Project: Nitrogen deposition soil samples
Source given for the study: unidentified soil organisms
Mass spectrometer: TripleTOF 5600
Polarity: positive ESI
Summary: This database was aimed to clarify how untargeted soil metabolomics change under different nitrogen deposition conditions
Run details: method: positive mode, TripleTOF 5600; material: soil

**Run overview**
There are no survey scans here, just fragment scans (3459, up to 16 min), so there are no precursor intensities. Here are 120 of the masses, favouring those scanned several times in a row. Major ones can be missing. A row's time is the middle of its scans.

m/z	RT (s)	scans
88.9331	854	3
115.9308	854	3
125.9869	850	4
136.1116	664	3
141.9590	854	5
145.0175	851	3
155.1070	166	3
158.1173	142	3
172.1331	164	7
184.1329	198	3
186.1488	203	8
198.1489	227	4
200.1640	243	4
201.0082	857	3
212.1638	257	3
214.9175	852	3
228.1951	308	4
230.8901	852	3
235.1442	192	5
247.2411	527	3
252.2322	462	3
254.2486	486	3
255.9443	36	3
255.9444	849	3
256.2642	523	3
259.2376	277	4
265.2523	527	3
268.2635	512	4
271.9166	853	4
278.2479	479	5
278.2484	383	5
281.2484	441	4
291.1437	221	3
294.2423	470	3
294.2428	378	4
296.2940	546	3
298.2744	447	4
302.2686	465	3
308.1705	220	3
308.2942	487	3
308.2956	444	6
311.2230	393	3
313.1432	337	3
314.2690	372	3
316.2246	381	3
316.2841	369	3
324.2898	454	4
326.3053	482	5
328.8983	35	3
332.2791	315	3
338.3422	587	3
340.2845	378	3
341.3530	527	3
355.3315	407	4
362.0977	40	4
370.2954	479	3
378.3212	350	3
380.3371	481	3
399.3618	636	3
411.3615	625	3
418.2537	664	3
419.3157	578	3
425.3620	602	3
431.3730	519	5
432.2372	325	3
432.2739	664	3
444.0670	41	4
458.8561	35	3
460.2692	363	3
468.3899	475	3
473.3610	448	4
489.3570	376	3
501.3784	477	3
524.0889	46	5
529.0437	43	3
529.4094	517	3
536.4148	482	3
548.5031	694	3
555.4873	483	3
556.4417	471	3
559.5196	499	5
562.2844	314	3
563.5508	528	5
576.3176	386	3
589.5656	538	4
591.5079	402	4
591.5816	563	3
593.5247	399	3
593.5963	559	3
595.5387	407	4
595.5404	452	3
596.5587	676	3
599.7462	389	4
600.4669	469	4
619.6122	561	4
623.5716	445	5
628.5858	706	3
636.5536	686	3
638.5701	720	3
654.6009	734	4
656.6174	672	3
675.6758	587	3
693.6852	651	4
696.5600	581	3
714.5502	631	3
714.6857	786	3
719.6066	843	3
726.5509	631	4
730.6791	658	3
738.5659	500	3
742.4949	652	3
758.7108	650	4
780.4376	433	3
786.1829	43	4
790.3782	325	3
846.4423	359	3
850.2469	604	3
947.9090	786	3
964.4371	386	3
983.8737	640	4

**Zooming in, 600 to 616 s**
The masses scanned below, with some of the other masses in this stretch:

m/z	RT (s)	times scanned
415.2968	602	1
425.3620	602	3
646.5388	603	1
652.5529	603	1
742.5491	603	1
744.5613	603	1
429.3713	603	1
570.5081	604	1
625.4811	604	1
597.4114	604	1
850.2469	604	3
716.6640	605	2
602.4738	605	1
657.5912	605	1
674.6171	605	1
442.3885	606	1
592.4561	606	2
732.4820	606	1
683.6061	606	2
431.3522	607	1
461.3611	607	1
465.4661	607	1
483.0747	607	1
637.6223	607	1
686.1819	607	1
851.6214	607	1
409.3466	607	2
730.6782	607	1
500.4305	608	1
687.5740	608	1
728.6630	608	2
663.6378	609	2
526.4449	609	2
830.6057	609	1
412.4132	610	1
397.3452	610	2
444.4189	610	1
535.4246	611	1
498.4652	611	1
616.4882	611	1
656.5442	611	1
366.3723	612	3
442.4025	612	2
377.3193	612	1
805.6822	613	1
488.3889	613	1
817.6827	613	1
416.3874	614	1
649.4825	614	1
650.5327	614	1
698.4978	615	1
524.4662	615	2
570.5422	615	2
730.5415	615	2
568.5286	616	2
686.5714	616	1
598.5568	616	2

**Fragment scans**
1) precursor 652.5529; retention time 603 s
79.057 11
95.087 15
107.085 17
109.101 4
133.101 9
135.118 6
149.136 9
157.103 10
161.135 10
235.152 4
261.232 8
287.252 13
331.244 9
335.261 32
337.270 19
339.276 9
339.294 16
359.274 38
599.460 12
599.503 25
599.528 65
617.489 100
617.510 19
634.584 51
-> Tentative composition C39H74NO6+.

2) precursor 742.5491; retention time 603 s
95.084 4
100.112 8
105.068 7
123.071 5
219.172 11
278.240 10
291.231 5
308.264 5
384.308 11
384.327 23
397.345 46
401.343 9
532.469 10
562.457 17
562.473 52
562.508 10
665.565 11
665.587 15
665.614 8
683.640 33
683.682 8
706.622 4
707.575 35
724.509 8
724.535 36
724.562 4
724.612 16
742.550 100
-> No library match. No confident formula. Small ions: 100.112 C6H14N+.

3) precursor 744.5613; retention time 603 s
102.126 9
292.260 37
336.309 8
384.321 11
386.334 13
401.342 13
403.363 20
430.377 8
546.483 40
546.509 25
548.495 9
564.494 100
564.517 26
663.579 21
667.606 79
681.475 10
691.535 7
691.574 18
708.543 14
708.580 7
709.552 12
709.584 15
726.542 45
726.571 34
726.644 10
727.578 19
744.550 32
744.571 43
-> Probably HexCer 35:2;O4, C41H77NO10, as [M+H]+.

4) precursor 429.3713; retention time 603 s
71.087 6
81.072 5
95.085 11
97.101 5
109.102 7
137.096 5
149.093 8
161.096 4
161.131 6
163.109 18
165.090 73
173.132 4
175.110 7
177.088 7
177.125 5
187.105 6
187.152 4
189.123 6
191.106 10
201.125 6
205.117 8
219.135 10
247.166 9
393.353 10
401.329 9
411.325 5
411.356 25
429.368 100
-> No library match. No confident formula. Neutral losses: 2 H2O to 393.353. Small ions: 109.102 C8H13+, 97.101 C7H13+, 71.087 C5H11+.

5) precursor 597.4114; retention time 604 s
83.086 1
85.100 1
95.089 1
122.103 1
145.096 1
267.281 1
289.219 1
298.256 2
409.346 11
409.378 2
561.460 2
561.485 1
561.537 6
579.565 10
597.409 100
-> Tentative composition C35H58NaO6+. Another ion of the same compound would help confirm this.

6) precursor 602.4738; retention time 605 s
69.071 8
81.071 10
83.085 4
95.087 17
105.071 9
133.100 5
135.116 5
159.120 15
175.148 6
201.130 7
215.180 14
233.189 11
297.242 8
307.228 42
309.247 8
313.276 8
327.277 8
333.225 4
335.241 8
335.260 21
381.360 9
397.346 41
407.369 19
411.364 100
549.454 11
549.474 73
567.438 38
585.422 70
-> Tentative composition C37H64NO5+. A better scan would help confirm this. Confidence 0.72.
Peak formulas, by exact mass:
69.071: C5H9+
81.071: C6H9+
83.085: C6H11+
105.071: C8H9+
135.116: C10H15+
175.148: C13H19+
201.130: C14H17O+
215.180: C16H23+
233.189: C16H25O+
297.242: C18H33O3+
307.228: C19H31O3+
313.276: C19H37O3+
335.260: C21H35O3+
397.346: C28H45O+
407.369: C30H47+
411.364: C29H47O+
549.454: C34H61O5+ (loss of C3H3N)
549.474: C34H63NO4+•
567.438: C37H59O4+ (loss of H2O + NH3)

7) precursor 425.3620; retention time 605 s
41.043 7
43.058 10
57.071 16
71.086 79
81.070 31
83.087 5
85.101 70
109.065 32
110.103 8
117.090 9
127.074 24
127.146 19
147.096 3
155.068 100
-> C26H48O4, seen as [M+H]+. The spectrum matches DINCH, CC(C)CCCCCCOC(=O)C1CCCCC1C(=O)OCCCCCCC(C)C (MSI level 2).
Peak formulas, by exact mass:
57.071: C4H9+ (*CC(C)C)
71.086: C5H11+ (*CCC(C)C)
81.070: C6H9+
85.101: C6H13+ (*CCCC(C)C)
109.065: C7H9O+

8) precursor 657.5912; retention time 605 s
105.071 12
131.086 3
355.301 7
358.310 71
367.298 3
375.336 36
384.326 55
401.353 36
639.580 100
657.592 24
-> Tentative composition C42H77N2O3+. Confidence 0.85. Likely class: Fatty Acyls.
Peak formulas, by exact mass:
105.071: C8H9+
355.301: C25H39O+
358.310: C24H40NO+
375.336: C24H43N2O+
384.326: C26H42NO+
401.353: C26H45N2O+
639.580: C42H75N2O2+ (loss of H2O)
657.592: C42H77N2O3+ (precursor)

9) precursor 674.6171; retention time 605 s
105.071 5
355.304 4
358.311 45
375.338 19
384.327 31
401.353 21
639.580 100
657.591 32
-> Tentative composition C42H80N3O3+. Another ion of the same compound would help confirm this. Confidence 0.80.
Peak formulas, by exact mass:
105.071: C8H9+
358.311: C24H40NO+
375.338: C24H43N2O+
401.353: C26H45N2O+
639.580: C42H75N2O2+ (loss of H2O + NH3)
657.591: C42H77N2O3+ (loss of NH3)

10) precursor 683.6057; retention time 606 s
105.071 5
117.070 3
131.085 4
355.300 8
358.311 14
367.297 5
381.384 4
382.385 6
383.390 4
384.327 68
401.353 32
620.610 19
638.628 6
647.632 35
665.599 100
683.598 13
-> Tentative composition C44H79N2O3+. Another ion of the same compound would help confirm this. Confidence 0.63.
Peak formulas, by exact mass:
105.071: C8H9+
131.085: C10H11+
355.300: C25H39O+
358.311: C24H40NO+
367.297: C21H39N2O3+
383.390: C25H51O2+
384.327: C26H42NO+
401.353: C26H45N2O+
665.599: C44H77N2O2+ (loss of H2O)

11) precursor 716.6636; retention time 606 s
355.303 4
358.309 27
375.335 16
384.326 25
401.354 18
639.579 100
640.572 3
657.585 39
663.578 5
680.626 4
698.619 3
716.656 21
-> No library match. Formula candidates: C45H86N3O3+, score 0.33.

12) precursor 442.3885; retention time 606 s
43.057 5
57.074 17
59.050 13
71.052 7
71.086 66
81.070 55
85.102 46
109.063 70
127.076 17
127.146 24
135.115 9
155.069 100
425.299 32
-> Comes out with scan 7, and the two masses fit one molecule, C26H48O4, as [M+H]+ there and [M+NH4]+ here. So this ion is probably C26H52NO4+.

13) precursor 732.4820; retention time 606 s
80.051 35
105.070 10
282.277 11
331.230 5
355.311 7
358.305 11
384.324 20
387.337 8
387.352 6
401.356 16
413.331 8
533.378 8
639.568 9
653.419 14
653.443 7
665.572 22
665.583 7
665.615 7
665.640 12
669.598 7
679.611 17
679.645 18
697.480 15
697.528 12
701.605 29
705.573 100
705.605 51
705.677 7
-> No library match. No confident formula. Small ions: 105.070 C8H9+, 80.051 C5H6N+.

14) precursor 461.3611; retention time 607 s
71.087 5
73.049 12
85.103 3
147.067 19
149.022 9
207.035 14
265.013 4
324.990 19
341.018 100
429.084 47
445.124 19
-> Reads as siloxane background ion. Confidence 0.95.

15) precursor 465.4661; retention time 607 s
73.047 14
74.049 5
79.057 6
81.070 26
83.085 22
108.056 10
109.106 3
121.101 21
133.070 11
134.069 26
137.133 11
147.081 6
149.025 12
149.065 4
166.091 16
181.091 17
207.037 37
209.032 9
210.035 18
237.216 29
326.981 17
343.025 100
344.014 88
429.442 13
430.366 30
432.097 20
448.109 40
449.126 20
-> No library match. No confident formula. Small ions: 137.133 C10H17+, 121.101 C9H13+, 83.085 C6H11+, 81.070 C6H9+.

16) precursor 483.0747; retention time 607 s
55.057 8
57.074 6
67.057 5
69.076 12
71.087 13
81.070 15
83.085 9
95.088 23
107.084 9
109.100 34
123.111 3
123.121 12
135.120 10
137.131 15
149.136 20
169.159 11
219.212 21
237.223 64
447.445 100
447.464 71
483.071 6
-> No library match. No confident formula. Small ions: 83.085 C6H11+, 71.087 C5H11+.

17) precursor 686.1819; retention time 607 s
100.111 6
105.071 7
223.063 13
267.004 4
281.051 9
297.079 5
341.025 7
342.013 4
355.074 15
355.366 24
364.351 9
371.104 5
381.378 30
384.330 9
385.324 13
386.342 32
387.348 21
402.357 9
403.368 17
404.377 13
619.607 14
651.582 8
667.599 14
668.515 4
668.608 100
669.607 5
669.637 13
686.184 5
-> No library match. No confident formula. Small ions: 105.071 C8H9+, 100.111 C6H14N+.

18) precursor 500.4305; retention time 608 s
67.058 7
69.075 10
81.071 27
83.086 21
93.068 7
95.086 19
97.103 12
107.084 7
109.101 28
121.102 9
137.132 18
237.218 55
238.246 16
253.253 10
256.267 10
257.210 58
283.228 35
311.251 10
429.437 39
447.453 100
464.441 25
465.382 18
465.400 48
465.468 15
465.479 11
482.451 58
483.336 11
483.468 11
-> Tentative composition C29H58NO5+. A better scan would help confirm this. Much of the strong signal is not assigned to this ion.

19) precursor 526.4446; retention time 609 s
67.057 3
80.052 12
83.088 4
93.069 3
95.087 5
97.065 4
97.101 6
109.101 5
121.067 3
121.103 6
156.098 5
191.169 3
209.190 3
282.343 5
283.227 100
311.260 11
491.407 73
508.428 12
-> The fragments point to diacylglycerol: DG 14:1_14:1, C31H56O5, [M+NH4]+.
Peak formulas, by exact mass:
95.087: C7H11+
97.065: C6H9O+
97.101: C7H13+
109.101: C8H13+
121.103: C9H13+
283.227: C17H31O3+
311.260: C19H35O3+
491.407: C31H55O4+ (loss of H2O + NH3)

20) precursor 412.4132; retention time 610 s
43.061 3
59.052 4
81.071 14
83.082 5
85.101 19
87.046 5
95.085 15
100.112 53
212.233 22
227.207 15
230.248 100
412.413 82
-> Ion C26H54NO2+, likely [M+H]+ of C26H53NO2; structure open. Confidence 0.95. Likely class: Fatty Acyls.
Peak formulas, by exact mass:
81.071: C6H9+
85.101: C6H13+
95.085: C7H11+
100.112: C6H14N+
230.248: C14H32NO+
412.413: C26H54NO2+ (precursor)
Possible structures for C26H53NO2 [M+H]+ (probability):
51% N-dodecyl-N-(2-hydroxyethyl)dodecanamide, CCCCCCCCCCCCN(CCO)C(=O)CCCCCCCCCCC
3% CCCCCCCCCCCC(=O)NCCCCCCCCCCCCCCO (in silico)
46% not listed

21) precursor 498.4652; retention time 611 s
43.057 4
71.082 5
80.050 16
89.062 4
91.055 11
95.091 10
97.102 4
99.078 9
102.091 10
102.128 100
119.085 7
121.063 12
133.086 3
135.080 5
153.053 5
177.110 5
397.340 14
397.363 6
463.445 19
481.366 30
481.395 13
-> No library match. No confident formula. Small ions: 102.128 C6H16N+, 91.055 C7H7+, 80.050 C5H6N+.

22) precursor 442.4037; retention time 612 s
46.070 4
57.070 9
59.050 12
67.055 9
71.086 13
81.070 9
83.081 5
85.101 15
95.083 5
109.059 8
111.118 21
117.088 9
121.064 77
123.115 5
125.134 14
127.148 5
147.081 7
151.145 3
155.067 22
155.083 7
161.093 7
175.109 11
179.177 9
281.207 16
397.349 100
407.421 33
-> Tentative composition C30H52NO+. A better scan would help confirm this. Confidence 0.73.
Peak formulas, by exact mass:
57.070: C4H9+
59.050: C3H7O+
67.055: C5H7+
71.086: C5H11+
81.070: C6H9+
85.101: C6H13+
111.118: C8H15+
121.064: C8H9O+
125.134: C9H17+
127.148: C9H19+
147.081: C10H11O+
397.349: C28H45O+ (loss of C2H7N)

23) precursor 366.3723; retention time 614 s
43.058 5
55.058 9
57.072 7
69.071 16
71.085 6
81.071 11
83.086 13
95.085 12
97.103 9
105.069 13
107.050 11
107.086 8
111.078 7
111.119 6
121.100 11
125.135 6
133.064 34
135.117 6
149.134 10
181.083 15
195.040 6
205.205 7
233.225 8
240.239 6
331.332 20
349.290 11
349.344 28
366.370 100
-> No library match. No confident formula. Small ions: 149.134 C11H17+, 107.086 C8H11+, 95.085 C7H11+, 83.086 C6H11+, 81.071 C6H9+, 71.085 C5H11+, 69.071 C5H9+.

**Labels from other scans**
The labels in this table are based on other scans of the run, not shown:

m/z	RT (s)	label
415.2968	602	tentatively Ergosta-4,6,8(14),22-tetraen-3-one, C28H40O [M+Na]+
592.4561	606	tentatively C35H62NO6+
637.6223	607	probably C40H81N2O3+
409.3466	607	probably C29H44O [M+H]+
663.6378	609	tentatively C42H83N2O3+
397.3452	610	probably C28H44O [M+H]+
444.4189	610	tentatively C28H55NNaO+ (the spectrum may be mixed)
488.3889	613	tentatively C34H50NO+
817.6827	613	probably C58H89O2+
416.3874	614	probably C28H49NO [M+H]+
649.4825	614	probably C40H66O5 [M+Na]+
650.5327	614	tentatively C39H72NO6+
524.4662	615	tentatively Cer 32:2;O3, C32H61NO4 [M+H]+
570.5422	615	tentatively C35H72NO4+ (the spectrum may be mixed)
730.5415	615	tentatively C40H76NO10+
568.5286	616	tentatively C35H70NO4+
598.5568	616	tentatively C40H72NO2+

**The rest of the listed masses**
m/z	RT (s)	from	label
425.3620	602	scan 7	putatively DINCH, C26H48O4 [M+H]+, usually a lab contaminant
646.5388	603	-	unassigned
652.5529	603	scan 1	tentatively C39H74NO6+
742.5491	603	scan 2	unassigned
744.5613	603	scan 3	likely HexCer 35:2;O4, C41H77NO10 [M+H]+
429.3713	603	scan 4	unassigned
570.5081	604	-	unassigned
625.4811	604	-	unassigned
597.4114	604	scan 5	tentatively C35H58NaO6+
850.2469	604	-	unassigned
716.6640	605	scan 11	unassigned
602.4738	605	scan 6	tentatively C37H64NO5+
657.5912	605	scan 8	tentatively C42H77N2O3+
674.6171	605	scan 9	tentatively C42H80N3O3+
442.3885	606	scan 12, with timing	probably [M+NH4]+ of the molecule that gives 425.3620 (putatively DINCH), usually a lab contaminant
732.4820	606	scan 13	unassigned
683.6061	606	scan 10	tentatively C44H79N2O3+
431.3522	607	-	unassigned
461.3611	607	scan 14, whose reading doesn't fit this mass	unassigned
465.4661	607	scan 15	unassigned
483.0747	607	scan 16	unassigned
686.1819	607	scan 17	unassigned
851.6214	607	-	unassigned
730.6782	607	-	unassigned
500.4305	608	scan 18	tentatively C29H58NO5+ (the spectrum may be mixed)
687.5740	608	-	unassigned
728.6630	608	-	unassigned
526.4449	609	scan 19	DG 14:1_14:1, C31H56O5 [M+NH4]+
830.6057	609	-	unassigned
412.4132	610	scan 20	probably C26H53NO2 [M+H]+
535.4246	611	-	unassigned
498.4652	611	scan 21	unassigned
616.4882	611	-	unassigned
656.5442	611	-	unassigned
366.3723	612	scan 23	unassigned
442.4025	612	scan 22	tentatively C30H52NO+
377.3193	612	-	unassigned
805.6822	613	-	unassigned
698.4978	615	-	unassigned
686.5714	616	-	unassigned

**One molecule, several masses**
- At 602 s, 2 masses probably come from one molecule, putatively DINCH (C26H48O4), usually a lab contaminant: 425.3620 [M+H]+ and 442.3885 [M+NH4]+.